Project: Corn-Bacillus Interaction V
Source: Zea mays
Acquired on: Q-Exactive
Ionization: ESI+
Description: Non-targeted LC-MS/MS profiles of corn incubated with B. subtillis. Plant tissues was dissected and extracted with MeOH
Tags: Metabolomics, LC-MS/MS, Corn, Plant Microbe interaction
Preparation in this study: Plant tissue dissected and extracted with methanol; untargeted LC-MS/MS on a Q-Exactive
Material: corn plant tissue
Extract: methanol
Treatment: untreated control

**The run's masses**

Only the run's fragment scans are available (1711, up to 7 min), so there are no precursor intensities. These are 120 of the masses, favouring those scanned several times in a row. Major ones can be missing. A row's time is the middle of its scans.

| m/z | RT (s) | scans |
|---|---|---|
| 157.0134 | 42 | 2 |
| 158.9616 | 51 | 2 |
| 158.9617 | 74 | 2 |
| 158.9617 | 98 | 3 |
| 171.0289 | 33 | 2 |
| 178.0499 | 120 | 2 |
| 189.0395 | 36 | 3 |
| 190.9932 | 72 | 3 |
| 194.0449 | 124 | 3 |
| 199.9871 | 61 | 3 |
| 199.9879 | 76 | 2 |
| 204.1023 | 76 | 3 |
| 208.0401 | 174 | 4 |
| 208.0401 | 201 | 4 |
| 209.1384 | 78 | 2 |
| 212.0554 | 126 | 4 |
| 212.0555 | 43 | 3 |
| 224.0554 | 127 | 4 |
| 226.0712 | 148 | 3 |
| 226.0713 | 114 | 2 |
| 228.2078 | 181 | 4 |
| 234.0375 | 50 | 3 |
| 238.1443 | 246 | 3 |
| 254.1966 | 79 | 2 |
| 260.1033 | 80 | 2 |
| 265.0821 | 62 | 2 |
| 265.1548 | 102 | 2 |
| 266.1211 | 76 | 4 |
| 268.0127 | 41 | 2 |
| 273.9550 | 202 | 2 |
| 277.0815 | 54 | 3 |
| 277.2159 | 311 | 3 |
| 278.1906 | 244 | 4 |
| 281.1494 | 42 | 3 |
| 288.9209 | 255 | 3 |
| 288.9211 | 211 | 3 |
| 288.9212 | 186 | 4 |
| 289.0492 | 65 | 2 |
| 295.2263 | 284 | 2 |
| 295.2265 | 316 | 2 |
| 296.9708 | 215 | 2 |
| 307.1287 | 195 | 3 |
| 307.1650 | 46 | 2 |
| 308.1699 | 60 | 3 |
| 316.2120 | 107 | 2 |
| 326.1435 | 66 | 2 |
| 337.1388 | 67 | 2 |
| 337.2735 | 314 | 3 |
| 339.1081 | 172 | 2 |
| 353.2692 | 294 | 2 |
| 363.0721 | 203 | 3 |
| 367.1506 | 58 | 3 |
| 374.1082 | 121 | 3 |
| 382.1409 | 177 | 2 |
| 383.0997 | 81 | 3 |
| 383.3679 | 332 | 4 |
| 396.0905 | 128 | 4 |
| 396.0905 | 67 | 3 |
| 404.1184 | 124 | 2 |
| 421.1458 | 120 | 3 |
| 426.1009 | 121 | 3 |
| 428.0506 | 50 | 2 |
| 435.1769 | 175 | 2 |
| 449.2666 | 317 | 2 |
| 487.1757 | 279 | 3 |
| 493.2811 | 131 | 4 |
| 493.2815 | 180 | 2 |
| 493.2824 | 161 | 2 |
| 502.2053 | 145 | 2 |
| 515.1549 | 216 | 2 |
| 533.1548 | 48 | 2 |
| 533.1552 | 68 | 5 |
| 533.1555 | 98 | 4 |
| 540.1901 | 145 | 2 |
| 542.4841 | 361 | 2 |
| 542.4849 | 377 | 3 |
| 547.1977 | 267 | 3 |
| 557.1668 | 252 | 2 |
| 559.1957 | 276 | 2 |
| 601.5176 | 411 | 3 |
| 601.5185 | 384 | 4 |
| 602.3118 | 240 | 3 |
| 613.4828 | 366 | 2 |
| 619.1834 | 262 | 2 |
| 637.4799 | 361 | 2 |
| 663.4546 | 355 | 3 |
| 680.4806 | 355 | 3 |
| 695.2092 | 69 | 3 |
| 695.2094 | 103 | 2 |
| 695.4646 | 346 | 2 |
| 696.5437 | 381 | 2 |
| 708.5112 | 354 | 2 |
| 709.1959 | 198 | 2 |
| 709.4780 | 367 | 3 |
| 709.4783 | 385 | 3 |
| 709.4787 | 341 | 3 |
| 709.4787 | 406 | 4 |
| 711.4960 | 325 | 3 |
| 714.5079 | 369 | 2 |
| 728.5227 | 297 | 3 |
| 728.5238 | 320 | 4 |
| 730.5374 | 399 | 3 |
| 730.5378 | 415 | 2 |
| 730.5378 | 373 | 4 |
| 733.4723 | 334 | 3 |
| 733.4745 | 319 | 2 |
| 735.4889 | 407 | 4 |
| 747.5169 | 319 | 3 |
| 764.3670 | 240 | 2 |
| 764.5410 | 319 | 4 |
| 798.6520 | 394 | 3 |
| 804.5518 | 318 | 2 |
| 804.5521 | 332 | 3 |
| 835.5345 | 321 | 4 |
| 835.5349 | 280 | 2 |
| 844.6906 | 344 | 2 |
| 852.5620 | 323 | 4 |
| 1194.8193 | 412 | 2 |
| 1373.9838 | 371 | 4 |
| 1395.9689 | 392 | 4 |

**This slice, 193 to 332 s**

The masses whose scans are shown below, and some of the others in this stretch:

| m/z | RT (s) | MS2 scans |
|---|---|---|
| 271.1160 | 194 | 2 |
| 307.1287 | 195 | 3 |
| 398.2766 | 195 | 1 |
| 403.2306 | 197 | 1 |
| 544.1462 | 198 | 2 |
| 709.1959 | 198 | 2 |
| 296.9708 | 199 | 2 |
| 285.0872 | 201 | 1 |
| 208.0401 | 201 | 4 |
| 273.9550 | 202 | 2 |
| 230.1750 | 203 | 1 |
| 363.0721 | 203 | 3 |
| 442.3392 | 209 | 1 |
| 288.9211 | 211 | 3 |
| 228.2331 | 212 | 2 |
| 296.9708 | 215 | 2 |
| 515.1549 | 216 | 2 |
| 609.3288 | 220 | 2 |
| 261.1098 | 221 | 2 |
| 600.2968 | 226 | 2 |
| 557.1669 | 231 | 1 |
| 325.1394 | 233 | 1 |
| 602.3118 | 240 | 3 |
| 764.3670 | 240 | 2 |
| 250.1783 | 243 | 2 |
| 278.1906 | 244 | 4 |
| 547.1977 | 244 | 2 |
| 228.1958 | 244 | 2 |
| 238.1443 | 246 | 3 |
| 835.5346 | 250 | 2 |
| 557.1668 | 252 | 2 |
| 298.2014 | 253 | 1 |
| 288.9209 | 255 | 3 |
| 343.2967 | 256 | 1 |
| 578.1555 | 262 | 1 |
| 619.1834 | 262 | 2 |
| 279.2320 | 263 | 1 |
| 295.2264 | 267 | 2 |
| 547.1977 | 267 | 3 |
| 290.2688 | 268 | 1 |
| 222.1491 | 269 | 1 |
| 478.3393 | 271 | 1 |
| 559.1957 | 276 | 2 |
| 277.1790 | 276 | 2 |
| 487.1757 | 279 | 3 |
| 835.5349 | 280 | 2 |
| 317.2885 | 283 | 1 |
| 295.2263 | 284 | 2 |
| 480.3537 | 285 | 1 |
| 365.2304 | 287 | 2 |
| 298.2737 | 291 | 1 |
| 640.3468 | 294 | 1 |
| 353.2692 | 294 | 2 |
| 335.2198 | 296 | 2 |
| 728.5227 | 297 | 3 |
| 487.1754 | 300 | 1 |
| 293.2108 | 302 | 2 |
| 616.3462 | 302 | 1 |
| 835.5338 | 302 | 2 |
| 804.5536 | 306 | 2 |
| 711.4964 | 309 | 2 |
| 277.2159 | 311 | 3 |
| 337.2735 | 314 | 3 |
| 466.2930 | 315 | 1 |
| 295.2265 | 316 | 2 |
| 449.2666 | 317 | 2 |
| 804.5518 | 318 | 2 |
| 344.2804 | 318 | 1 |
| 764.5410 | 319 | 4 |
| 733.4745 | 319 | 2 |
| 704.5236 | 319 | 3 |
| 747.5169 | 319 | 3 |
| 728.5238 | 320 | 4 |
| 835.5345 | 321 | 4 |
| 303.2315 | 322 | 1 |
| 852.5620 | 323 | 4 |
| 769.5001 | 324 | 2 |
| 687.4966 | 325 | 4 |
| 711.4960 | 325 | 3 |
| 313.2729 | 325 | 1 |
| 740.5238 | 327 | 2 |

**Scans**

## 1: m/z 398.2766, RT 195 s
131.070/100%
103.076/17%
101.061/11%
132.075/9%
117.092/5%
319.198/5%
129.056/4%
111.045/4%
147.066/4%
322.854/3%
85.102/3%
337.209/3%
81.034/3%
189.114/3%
C18H40NO8+; most likely C18H36O8 as [M+NH4]+. No structure assigned. Estimated probability 0.92. Class: Organooxygen compounds.
Candidates for C18H36O8 [M+NH4]+, with the chance of each: 0.14 CC(O)COC(C)COC(C)COC(C)COC(C)COC(C)C(=O)O (in silico) | 0.05 CC(O)COC(C)COC(C)COC(C)C(=O)OC(C)COC(C)CO | 0.81 other
Assigned peaks: 103.076 C5H11O2+ | 111.045 C6H7O2+ | 131.070 C6H11O3+

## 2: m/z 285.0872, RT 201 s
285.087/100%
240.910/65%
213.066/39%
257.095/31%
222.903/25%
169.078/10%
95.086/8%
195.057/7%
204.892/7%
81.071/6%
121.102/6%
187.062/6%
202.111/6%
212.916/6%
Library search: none. No formula scored well. Small ions: 121.102 C9H13+, 95.086 C7H11+, 81.071 C6H9+.

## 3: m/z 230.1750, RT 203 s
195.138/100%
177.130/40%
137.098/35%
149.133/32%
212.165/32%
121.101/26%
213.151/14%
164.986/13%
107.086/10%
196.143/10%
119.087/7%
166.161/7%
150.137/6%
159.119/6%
Composition C12H24NO3+; not identified further. This ion alone may not settle the call. Estimated probability 0.98.
Assigned peaks: 107.086 C8H11+ | 121.101 C9H13+ | 149.133 C11H17+ | 195.138 C12H19O2+ (H2O + NH3 lost) | 212.165 C12H22NO2+ (H2O lost)

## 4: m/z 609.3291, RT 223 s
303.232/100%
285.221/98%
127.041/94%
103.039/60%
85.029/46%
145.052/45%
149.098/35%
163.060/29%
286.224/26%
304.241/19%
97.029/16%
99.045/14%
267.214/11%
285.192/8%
Composition C32H49O11+; not identified further. Estimated probability 0.92.
Assigned peaks: 85.029 C4H5O2+ | 103.039 C4H7O3+ | 163.060 C6H11O5+ | 285.221 C20H29O+ | 303.232 C20H31O2+ | 304.241 C20H32O2+•

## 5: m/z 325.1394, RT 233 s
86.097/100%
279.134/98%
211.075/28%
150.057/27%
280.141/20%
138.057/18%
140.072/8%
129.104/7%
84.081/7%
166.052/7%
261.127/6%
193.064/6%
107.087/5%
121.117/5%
C15H21N2O6+; most likely C15H20N2O6 as [M+H]+. No structure assigned. Estimated probability 0.77. Class: Carboxylic acids and derivatives.
Assigned peaks: 84.081 C5H10N+ | 86.097 C5H12N+ | 107.087 C8H11+ | 140.072 C7H10NO2+ (C8H11NO4 lost) | 193.064 C14H9O+ | 211.075 C14H11O2+ | 279.134 C14H19N2O4+ (CH2O2 lost) | 280.141 C14H20N2O4+•

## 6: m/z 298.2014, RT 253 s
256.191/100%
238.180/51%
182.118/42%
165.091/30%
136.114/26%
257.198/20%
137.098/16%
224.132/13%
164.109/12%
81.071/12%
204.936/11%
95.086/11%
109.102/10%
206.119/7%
Ion formula probably C16H28NO4+. Estimated probability 0.81.
Assigned peaks: 81.071 C6H9+ | 95.086 C7H11+ | 109.102 C8H13+ (C8H15NO4 lost) | 165.091 C10H13O2+ (C6H15NO2 lost) | 182.118 C10H16NO2+ (C6H12O2 lost) | 238.180 C14H24NO2+ (C2H4O2 lost) | 256.191 C14H26NO3+ (C2H2O lost)

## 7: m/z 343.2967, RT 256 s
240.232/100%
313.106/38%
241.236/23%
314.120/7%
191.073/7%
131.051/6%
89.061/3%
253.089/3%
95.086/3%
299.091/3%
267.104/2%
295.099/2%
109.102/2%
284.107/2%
Composition C19H39N2O3+; not identified further. Estimated probability 0.97. Class: Carboxylic acids and derivatives.
Assigned peaks: 240.232 C15H30NO+ (C4H9NO2 lost)

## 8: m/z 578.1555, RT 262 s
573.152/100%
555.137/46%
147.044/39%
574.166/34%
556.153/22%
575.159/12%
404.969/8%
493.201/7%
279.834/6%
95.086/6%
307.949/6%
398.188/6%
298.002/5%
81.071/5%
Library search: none. No formula scored well. Small ions: 95.086 C7H11+, 81.071 C6H9+.

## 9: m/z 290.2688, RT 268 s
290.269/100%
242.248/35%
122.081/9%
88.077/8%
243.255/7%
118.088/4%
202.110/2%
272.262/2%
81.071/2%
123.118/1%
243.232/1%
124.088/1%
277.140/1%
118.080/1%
Composition C16H36NO3+; not identified further. Estimated probability 0.99. Class: Organonitrogen compounds.
Assigned peaks: 81.071 C6H9+ | 88.077 C4H10NO+ | 122.081 C4H12NO3+ (C12H24 lost) | 242.248 C15H32NO+ (CH4O2 lost) | 290.269 C16H36NO3+ precursor

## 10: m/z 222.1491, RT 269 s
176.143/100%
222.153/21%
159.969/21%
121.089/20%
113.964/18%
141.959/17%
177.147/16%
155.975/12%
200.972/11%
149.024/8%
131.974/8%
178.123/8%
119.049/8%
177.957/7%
Composition C13H20NO2+; not identified further. Estimated probability 1.00. Class: Carboxylic acids and derivatives.
Assigned peaks: 119.049 C8H7O+ (C5H13NO lost) | 121.089 C8H11N+• | 176.143 C12H18N+ (CH2O2 lost) | 178.123 C11H16NO+ (C2H4O lost)

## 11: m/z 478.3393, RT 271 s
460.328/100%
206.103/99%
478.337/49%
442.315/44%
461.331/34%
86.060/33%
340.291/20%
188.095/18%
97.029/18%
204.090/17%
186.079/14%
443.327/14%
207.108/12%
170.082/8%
C24H48NO8+; most likely C24H47NO8 as [M+H]+. No structure assigned. Estimated probability 0.93.
Assigned peaks: 86.060 C4H8NO+ | 97.029 C5H5O2+ | 170.082 C8H12NO3+ | 206.103 C8H16NO5+ | 442.315 C24H44NO6+ (2 H2O lost) | 460.328 C24H46NO7+ (H2O lost) | 478.337 C24H48NO8+ precursor

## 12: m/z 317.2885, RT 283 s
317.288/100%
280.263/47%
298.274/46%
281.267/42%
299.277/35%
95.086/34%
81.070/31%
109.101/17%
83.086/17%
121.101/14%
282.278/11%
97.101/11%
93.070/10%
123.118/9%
C18H38NO3+; most likely C18H37NO3 as [M+H]+. No structure assigned. The selected precursor is its M+1 isotope peak. Estimated probability 0.80.

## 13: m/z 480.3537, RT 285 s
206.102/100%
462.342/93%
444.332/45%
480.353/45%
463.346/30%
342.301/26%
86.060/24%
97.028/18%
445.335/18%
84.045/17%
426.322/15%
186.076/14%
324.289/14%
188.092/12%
Composition C24H50NO8+; not identified further. Estimated probability 0.98.
Assigned peaks: 84.045 C4H6NO+ | 86.060 C4H8NO+ | 97.028 C5H5O2+ | 186.076 C8H12NO4+ | 188.092 C8H14NO4+ | 206.102 C8H16NO5+ | 342.301 C20H40NO3+ (C4H10O5 lost) | 426.322 C24H44NO5+ (3 H2O lost) | 444.332 C24H46NO6+ (2 H2O lost) | 462.342 C24H48NO7+ (H2O lost) | 480.353 C24H50NO8+ precursor

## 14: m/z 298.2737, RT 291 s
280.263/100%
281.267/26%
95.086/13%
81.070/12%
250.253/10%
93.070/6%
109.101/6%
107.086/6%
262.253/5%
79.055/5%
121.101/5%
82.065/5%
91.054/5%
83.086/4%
Composition C18H36NO2+; not identified further. Estimated probability 1.00.
Assigned peaks: 79.055 C6H7+ | 81.070 C6H9+ | 82.065 C5H8N+ | 83.086 C6H11+ | 91.054 C7H7+ | 93.070 C7H9+ | 95.086 C7H11+ | 107.086 C8H11+ | 109.101 C8H13+ (C10H23NO2 lost) | 121.101 C9H13+ | 250.253 C17H32N+ (CH4O2 lost) | 262.253 C18H32N+ (2 H2O lost) | 280.263 C18H34NO+ (H2O lost)

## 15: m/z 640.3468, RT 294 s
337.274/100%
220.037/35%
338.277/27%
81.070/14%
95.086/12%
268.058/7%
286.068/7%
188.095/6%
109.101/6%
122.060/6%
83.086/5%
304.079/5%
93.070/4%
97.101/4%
Composition C29H55NO12P+; not identified further. Estimated probability 1.00. Class: Glycerophospholipids.
Assigned peaks: 81.070 C6H9+ | 83.086 C6H11+ | 93.070 C7H9+ | 95.086 C7H11+ | 109.101 C8H13+ | 122.060 C7H8NO+ | 220.037 C7H11NO5P+ | 268.058 C8H15NO7P+ | 286.068 C8H17NO8P+ | 304.079 C8H19NO9P+ | 337.274 C21H37O3+

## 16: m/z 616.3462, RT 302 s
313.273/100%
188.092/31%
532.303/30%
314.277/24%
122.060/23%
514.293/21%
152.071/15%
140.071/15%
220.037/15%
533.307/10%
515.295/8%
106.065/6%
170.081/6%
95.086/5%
C27H55NO12P+; most likely C27H54NO12P as [M+H]+. No structure assigned. Estimated probability 0.93.
Candidates for C27H54NO12P [M+H]+, with the chance of each: 0.24 CCCCCCCCCCCCCCCC(=O)OCC(O)COP(=O)(O)OCCNCC1(O)OCC(O)C(O)C1O | 0.09 CCCCCCCCCCCCCCCC(=O)OC(CO)COP(=O)(O)OCCNCC1(O)OCC(O)C(O)C1O | 0.67 other
Assigned peaks: 95.086 C7H11+ | 106.065 C7H8N+ | 122.060 C7H8NO+ | 140.071 C7H10NO2+ | 152.071 C8H10NO2+ | 170.081 C8H12NO3+ | 188.092 C8H14NO4+ | 220.037 C7H11NO5P+ | 313.273 C19H37O3+ | 514.293 C26H45NO7P+ | 532.303 C26H47NO8P+

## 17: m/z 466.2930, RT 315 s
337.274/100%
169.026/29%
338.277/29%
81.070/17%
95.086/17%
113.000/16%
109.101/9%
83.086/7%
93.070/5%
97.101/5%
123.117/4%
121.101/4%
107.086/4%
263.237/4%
Tentatively CCCCCC=CCC=CCCCCCCCC(=O)OCC(O)COP(=O)(O)OC or a related isomer (C22H41O7P, [M+NH4]+). Estimated probability 0.52. Class: Glycerophospholipids.
Assigned peaks: 81.070 C6H9+ | 83.086 C6H11+ | 93.070 C7H9+ | 95.086 C7H11+ | 97.101 C7H13+ | 107.086 C8H11+ | 109.101 C8H13+ | 113.000 CH6O4P+ | 121.101 C9H13+ | 123.117 C9H15+ | 169.026 C4H10O5P+ | 263.237 C18H31O+ | 337.274 C21H37O3+

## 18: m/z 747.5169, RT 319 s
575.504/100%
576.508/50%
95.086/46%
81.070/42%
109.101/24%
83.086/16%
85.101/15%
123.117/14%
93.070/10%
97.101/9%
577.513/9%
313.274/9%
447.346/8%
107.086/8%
C40H76O10P+; most likely C40H75O10P as [M+H]+. No structure assigned. Estimated probability 0.97. Class: Glycerophospholipids.
Assigned peaks: 81.070 C6H9+ | 83.086 C6H11+ | 85.101 C6H13+ | 93.070 C7H9+ | 95.086 C7H11+ | 97.101 C7H13+ | 107.086 C8H11+ | 109.101 C8H13+ | 123.117 C9H15+ | 313.274 C19H37O3+ | 447.346 C28H47O4+ | 575.504 C37H67O4+ (C3H9O6P lost)

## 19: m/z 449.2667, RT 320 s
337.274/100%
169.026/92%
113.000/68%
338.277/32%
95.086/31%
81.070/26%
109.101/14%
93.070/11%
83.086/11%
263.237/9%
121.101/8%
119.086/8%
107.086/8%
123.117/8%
Appears at about the same time as scan 17, and together they fit one molecule, C22H41O7P, as [M+NH4]+ there and [M+H]+ here. So this ion is probably C22H42O7P+.
Candidates for C22H41O7P [M+H]+, with the chance of each: 0.44 CCCCCC=CCC=CCCCCCCCC(=O)OCC(O)COP(=O)(O)OC | 0.05 CCCCCC=CCC=CCCCCCCCC(=O)OC(CO)COP(=O)(O)OC (in silico) | 0.51 other
Assigned peaks: 81.070 C6H9+ | 83.086 C6H11+ | 93.070 C7H9+ | 95.086 C7H11+ | 107.086 C8H11+ | 109.101 C8H13+ | 113.000 CH6O4P+ | 119.086 C9H11+ | 121.101 C9H13+ | 123.117 C9H15+ | 169.026 C4H10O5P+ | 263.237 C18H31O+ (C4H11O6P lost) | 337.274 C21H37O3+ (CH5O4P lost)

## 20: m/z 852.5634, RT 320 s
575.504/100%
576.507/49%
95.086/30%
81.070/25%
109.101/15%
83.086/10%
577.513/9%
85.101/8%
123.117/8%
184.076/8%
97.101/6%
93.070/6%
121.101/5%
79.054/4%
Fragments are those of a phosphatidylinositol. Mass fits PI 34:2, C43H79O13P, as [M+NH4]+.
Assigned peaks: 79.054 C6H7+ | 81.070 C6H9+ | 83.086 C6H11+ | 85.101 C6H13+ | 93.070 C7H9+ | 95.086 C7H11+ | 97.101 C7H13+ | 109.101 C8H13+ | 121.101 C9H13+ | 123.117 C9H15+ | 575.504 C37H67O4+

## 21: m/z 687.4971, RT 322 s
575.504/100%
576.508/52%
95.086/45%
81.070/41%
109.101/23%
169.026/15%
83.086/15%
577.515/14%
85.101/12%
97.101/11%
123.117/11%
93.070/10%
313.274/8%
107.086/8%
C38H72O8P+; most likely C38H71O8P as [M+H]+. No structure assigned. Estimated probability 0.97. Class: Glycerophospholipids.
Assigned peaks: 81.070 C6H9+ | 83.086 C6H11+ | 85.101 C6H13+ | 93.070 C7H9+ | 95.086 C7H11+ | 97.101 C7H13+ | 107.086 C8H11+ | 109.101 C8H13+ | 123.117 C9H15+ | 169.026 C4H10O5P+ | 313.274 C19H37O3+ | 575.504 C37H67O4+ (CH5O4P lost)

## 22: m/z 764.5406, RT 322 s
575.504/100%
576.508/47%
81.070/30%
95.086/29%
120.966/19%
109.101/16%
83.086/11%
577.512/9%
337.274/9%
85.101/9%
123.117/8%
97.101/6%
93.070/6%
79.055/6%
Elutes with scan 18, and the two masses fit one molecule, C40H75O10P, as [M+H]+ there and [M+NH4]+ here. Lipid: PG 34:2 (C40H75O10P, [M+NH4]+).
Assigned peaks: 79.055 C6H7+ | 81.070 C6H9+ | 83.086 C6H11+ | 85.101 C6H13+ | 93.070 C7H9+ | 95.086 C7H11+ | 97.101 C7H13+ | 109.101 C8H13+ | 123.117 C9H15+ | 337.274 C21H37O3+ | 575.504 C37H67O4+

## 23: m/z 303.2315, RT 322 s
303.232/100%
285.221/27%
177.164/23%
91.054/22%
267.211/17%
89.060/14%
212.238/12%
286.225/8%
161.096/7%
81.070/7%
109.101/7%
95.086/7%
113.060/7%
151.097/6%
Ion formula probably C20H31O2+. Estimated probability 0.80.
Assigned peaks: 81.070 C6H9+ | 91.054 C7H7+ | 95.086 C7H11+ | 109.101 C8H13+ (C12H18O2 lost) | 113.060 C6H9O2+ (C14H22 lost) | 161.096 C11H13O+ (C9H18O lost) | 177.164 C13H21+ (C7H10O2 lost) | 267.211 C20H27+ (2 H2O lost) | 285.221 C20H29O+ (H2O lost) | 303.232 C20H31O2+ precursor

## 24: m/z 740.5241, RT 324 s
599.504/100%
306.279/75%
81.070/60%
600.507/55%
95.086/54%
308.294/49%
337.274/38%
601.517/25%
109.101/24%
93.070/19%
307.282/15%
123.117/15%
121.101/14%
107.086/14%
Composition C41H75NO8P+; not identified further. Estimated probability 1.00. Class: Glycerophospholipids.
Assigned peaks: 81.070 C6H9+ | 93.070 C7H9+ | 95.086 C7H11+ | 107.086 C8H11+ | 109.101 C8H13+ | 121.101 C9H13+ | 123.117 C9H15+ | 306.279 C20H36NO+ | 308.294 C20H38NO+ | 337.274 C21H37O3+ | 599.504 C39H67O4+ (C2H8NO4P lost) | 601.517 C39H69O4+ (C2H6NO4P lost)

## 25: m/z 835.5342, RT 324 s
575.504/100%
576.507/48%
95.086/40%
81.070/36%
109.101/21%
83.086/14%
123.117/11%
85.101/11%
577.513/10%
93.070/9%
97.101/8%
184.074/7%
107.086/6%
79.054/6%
Comes out with scan 20, and the two masses fit one molecule, C43H79O13P, as [M+NH4]+ there and [M+H]+ here. The ion is then C43H80O13P+.
Assigned peaks: 79.054 C6H7+ | 81.070 C6H9+ | 83.086 C6H11+ | 85.101 C6H13+ | 93.070 C7H9+ | 95.086 C7H11+ | 97.101 C7H13+ | 107.086 C8H11+ | 109.101 C8H13+ | 123.117 C9H15+ | 575.504 C37H67O4+

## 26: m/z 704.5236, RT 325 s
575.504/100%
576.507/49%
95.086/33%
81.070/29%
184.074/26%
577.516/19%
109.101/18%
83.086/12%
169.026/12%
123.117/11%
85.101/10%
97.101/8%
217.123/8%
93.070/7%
Composition C38H75NO8P+; not identified further. Estimated probability 0.97. Class: Glycerophospholipids.
Assigned peaks: 81.070 C6H9+ | 83.086 C6H11+ | 85.101 C6H13+ | 93.070 C7H9+ | 95.086 C7H11+ | 97.101 C7H13+ | 109.101 C8H13+ | 123.117 C9H15+ | 169.026 C4H10O5P+ | 184.074 C5H15NO4P+ | 217.123 C14H17O2+ | 575.504 C37H67O4+

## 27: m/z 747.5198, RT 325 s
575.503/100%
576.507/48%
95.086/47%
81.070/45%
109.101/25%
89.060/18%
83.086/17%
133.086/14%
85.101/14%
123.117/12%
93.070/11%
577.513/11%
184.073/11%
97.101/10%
Comes out with scan 22, and together they fit one molecule, C40H75O10P, as [M+NH4]+ there and [M+H]+ here. That would make the ion C40H76O10P+.
Assigned peaks: 81.070 C6H9+ | 83.086 C6H11+ | 85.101 C6H13+ | 93.070 C7H9+ | 95.086 C7H11+ | 97.101 C7H13+ | 109.101 C8H13+ | 123.117 C9H15+ | 575.503 C37H67O4+ (C3H9O6P lost)

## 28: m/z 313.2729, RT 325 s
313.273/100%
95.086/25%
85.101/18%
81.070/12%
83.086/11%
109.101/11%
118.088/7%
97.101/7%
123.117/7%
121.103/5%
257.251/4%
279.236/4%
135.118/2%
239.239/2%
Composition C19H37O3+; not identified further. May be an in-source fragment. Estimated probability 1.00.
Assigned peaks: 81.070 C6H9+ | 83.086 C6H11+ | 85.101 C6H13+ | 95.086 C7H11+ | 97.101 C7H13+ | 109.101 C8H13+ | 123.117 C9H15+ (C10H22O3 lost) | 313.273 C19H37O3+ precursor

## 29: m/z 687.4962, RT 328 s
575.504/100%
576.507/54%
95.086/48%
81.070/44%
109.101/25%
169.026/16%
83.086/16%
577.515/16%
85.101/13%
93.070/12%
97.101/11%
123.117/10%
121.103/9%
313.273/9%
C38H72O8P+; most likely C38H71O8P as [M+H]+. No structure assigned. Estimated probability 0.97. Class: Glycerophospholipids.
Assigned peaks: 81.070 C6H9+ | 83.086 C6H11+ | 85.101 C6H13+ | 93.070 C7H9+ | 95.086 C7H11+ | 97.101 C7H13+ | 109.101 C8H13+ | 123.117 C9H15+ | 169.026 C4H10O5P+ | 313.273 C19H37O3+ | 575.504 C37H67O4+ (CH5O4P lost)

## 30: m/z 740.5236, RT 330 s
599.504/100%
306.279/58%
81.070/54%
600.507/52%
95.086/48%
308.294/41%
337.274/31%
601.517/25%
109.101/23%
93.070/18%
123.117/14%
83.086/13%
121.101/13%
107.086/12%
Composition C41H75NO8P+; not identified further. Estimated probability 1.00. Class: Glycerophospholipids.
Assigned peaks: 81.070 C6H9+ | 83.086 C6H11+ | 93.070 C7H9+ | 95.086 C7H11+ | 107.086 C8H11+ | 109.101 C8H13+ | 121.101 C9H13+ | 123.117 C9H15+ | 306.279 C20H36NO+ | 308.294 C20H38NO+ | 337.274 C21H37O3+ | 599.504 C39H67O4+ (C2H8NO4P lost) | 601.517 C39H69O4+ (C2H6NO4P lost)

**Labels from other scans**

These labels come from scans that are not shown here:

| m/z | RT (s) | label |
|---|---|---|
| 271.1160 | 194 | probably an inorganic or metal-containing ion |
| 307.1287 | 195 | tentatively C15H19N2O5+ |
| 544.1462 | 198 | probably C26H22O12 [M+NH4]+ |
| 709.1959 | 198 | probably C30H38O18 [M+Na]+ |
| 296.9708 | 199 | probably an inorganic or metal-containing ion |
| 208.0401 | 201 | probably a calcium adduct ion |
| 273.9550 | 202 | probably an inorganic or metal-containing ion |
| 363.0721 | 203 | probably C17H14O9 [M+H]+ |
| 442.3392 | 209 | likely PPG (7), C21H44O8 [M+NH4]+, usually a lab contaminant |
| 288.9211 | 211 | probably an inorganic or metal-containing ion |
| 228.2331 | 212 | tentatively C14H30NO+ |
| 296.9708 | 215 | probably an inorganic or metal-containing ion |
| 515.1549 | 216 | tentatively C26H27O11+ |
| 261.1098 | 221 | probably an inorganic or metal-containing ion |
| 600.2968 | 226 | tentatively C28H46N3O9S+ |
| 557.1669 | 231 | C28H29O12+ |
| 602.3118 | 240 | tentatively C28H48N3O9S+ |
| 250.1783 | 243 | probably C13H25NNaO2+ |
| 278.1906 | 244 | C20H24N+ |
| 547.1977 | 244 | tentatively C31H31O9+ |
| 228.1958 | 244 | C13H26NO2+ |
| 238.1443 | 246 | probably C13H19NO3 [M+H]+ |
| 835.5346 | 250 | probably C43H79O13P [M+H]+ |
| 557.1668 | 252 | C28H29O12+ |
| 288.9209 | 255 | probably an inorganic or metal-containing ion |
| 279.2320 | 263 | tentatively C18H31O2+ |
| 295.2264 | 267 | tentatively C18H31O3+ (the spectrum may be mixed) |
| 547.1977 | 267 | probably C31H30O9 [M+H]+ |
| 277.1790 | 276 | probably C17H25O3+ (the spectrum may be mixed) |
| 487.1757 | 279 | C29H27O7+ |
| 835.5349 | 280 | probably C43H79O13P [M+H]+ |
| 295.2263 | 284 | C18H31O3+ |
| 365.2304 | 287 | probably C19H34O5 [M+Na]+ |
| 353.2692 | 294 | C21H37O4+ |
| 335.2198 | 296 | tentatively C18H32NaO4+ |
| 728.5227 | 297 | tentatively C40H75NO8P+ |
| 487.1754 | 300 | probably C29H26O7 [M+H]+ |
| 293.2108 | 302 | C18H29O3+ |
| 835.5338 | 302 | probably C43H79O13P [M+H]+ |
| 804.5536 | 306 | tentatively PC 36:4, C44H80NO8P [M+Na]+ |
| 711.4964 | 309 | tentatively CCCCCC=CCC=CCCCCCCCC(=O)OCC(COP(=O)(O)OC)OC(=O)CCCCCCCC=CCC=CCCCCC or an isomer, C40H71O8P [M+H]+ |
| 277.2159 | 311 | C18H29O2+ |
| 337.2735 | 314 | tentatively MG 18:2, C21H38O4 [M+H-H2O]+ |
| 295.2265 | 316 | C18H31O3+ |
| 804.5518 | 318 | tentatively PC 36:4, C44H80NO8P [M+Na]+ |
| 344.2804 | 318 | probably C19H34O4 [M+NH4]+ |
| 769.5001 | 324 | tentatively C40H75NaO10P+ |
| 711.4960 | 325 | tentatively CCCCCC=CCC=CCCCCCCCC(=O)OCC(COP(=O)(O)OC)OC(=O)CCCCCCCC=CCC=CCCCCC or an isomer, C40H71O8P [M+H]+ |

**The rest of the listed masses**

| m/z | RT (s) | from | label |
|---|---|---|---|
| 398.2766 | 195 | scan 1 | probably C18H36O8 [M+NH4]+ |
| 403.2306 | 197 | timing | probably [M+Na]+ of the molecule that gives 398.2766 (C18H36O8) |
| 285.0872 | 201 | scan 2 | unlabelled |
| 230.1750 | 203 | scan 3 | probably C12H24NO3+ |
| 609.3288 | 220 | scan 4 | C32H49O11+ |
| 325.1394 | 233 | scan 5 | probably C15H20N2O6 [M+H]+ |
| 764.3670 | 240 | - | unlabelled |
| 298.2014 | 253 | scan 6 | tentatively C16H28NO4+ |
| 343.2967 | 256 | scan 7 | C19H39N2O3+ |
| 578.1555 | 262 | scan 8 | unlabelled |
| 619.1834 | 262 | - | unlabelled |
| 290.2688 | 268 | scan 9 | C16H36NO3+ |
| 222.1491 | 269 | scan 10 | C13H20NO2+ |
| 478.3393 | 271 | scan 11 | probably C24H47NO8 [M+H]+ |
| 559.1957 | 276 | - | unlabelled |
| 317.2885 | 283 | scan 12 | perhaps an isotope peak of C18H38NO3+ |
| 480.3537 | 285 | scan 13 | C24H50NO8+ |
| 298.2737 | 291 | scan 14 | C18H36NO2+ |
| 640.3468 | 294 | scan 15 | C29H55NO12P+ |
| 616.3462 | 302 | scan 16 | probably C27H54NO12P [M+H]+ |
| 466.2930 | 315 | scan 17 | tentatively CCCCCC=CCC=CCCCCCCCC(=O)OCC(O)COP(=O)(O)OC or an isomer, C22H41O7P [M+NH4]+ |
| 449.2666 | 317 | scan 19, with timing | probably [M+H]+ of the molecule that gives 466.2930 (tentatively CCCCCC=CCC=CCCCCCCCC(=O)OCC(O)COP(=O)(O)OC or an isomer) |
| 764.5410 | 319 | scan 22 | PG 34:2 or its isomer BMP, C40H75O10P [M+NH4]+ |
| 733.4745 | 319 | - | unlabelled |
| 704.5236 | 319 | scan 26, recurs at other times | C38H75NO8P+ (perhaps background, or a peak's tail) |
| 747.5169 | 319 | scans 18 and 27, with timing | probably [M+H]+ of the molecule that gives 764.5410 (PG 34:2 or its isomer BMP) |
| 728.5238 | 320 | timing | probably [M+NH4]+ of the molecule that gives 711.4960 (C40H71O8P) |
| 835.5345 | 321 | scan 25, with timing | probably [M+H]+ of the molecule that gives 852.5620 (PI 34:2) |
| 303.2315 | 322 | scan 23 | tentatively C20H31O2+ |
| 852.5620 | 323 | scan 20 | PI 34:2, C43H79O13P [M+NH4]+ |
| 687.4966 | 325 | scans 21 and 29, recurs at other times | probably C38H71O8P [M+H]+ (perhaps background, or a peak's tail) |
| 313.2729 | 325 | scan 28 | C19H37O3+ |
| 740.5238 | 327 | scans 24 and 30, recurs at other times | C41H75NO8P+ (perhaps background, or a peak's tail) |

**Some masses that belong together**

- At 195 s, 2 masses probably come from one molecule, C18H36O8: 398.2766 [M+NH4]+ and 403.2306 [M+Na]+.
- At 315 s, 2 masses probably come from one molecule, tentatively CCCCCC=CCC=CCCCCCCCC(=O)OCC(O)COP(=O)(O)OC or an isomer (C22H41O7P): 466.2930 [M+NH4]+ and 449.2666 [M+H]+.
- At 319 s, 2 masses probably come from one molecule, PG 34:2 or its isomer BMP (C40H75O10P): 764.5410 [M+NH4]+ and 747.5169 [M+H]+.
- At 323 s, 2 masses probably come from one molecule, PI 34:2 (C43H79O13P): 852.5620 [M+NH4]+ and 835.5345 [M+H]+.
- At 325 s, 2 masses probably come from one molecule, tentatively CCCCCC=CCC=CCCCCCCCC(=O)OCC(COP(=O)(O)OC)OC(=O)CCCCCCCC=CCC=CCCCCC or an isomer (C40H71O8P): 711.4960 [M+H]+ and 728.5238 [M+NH4]+.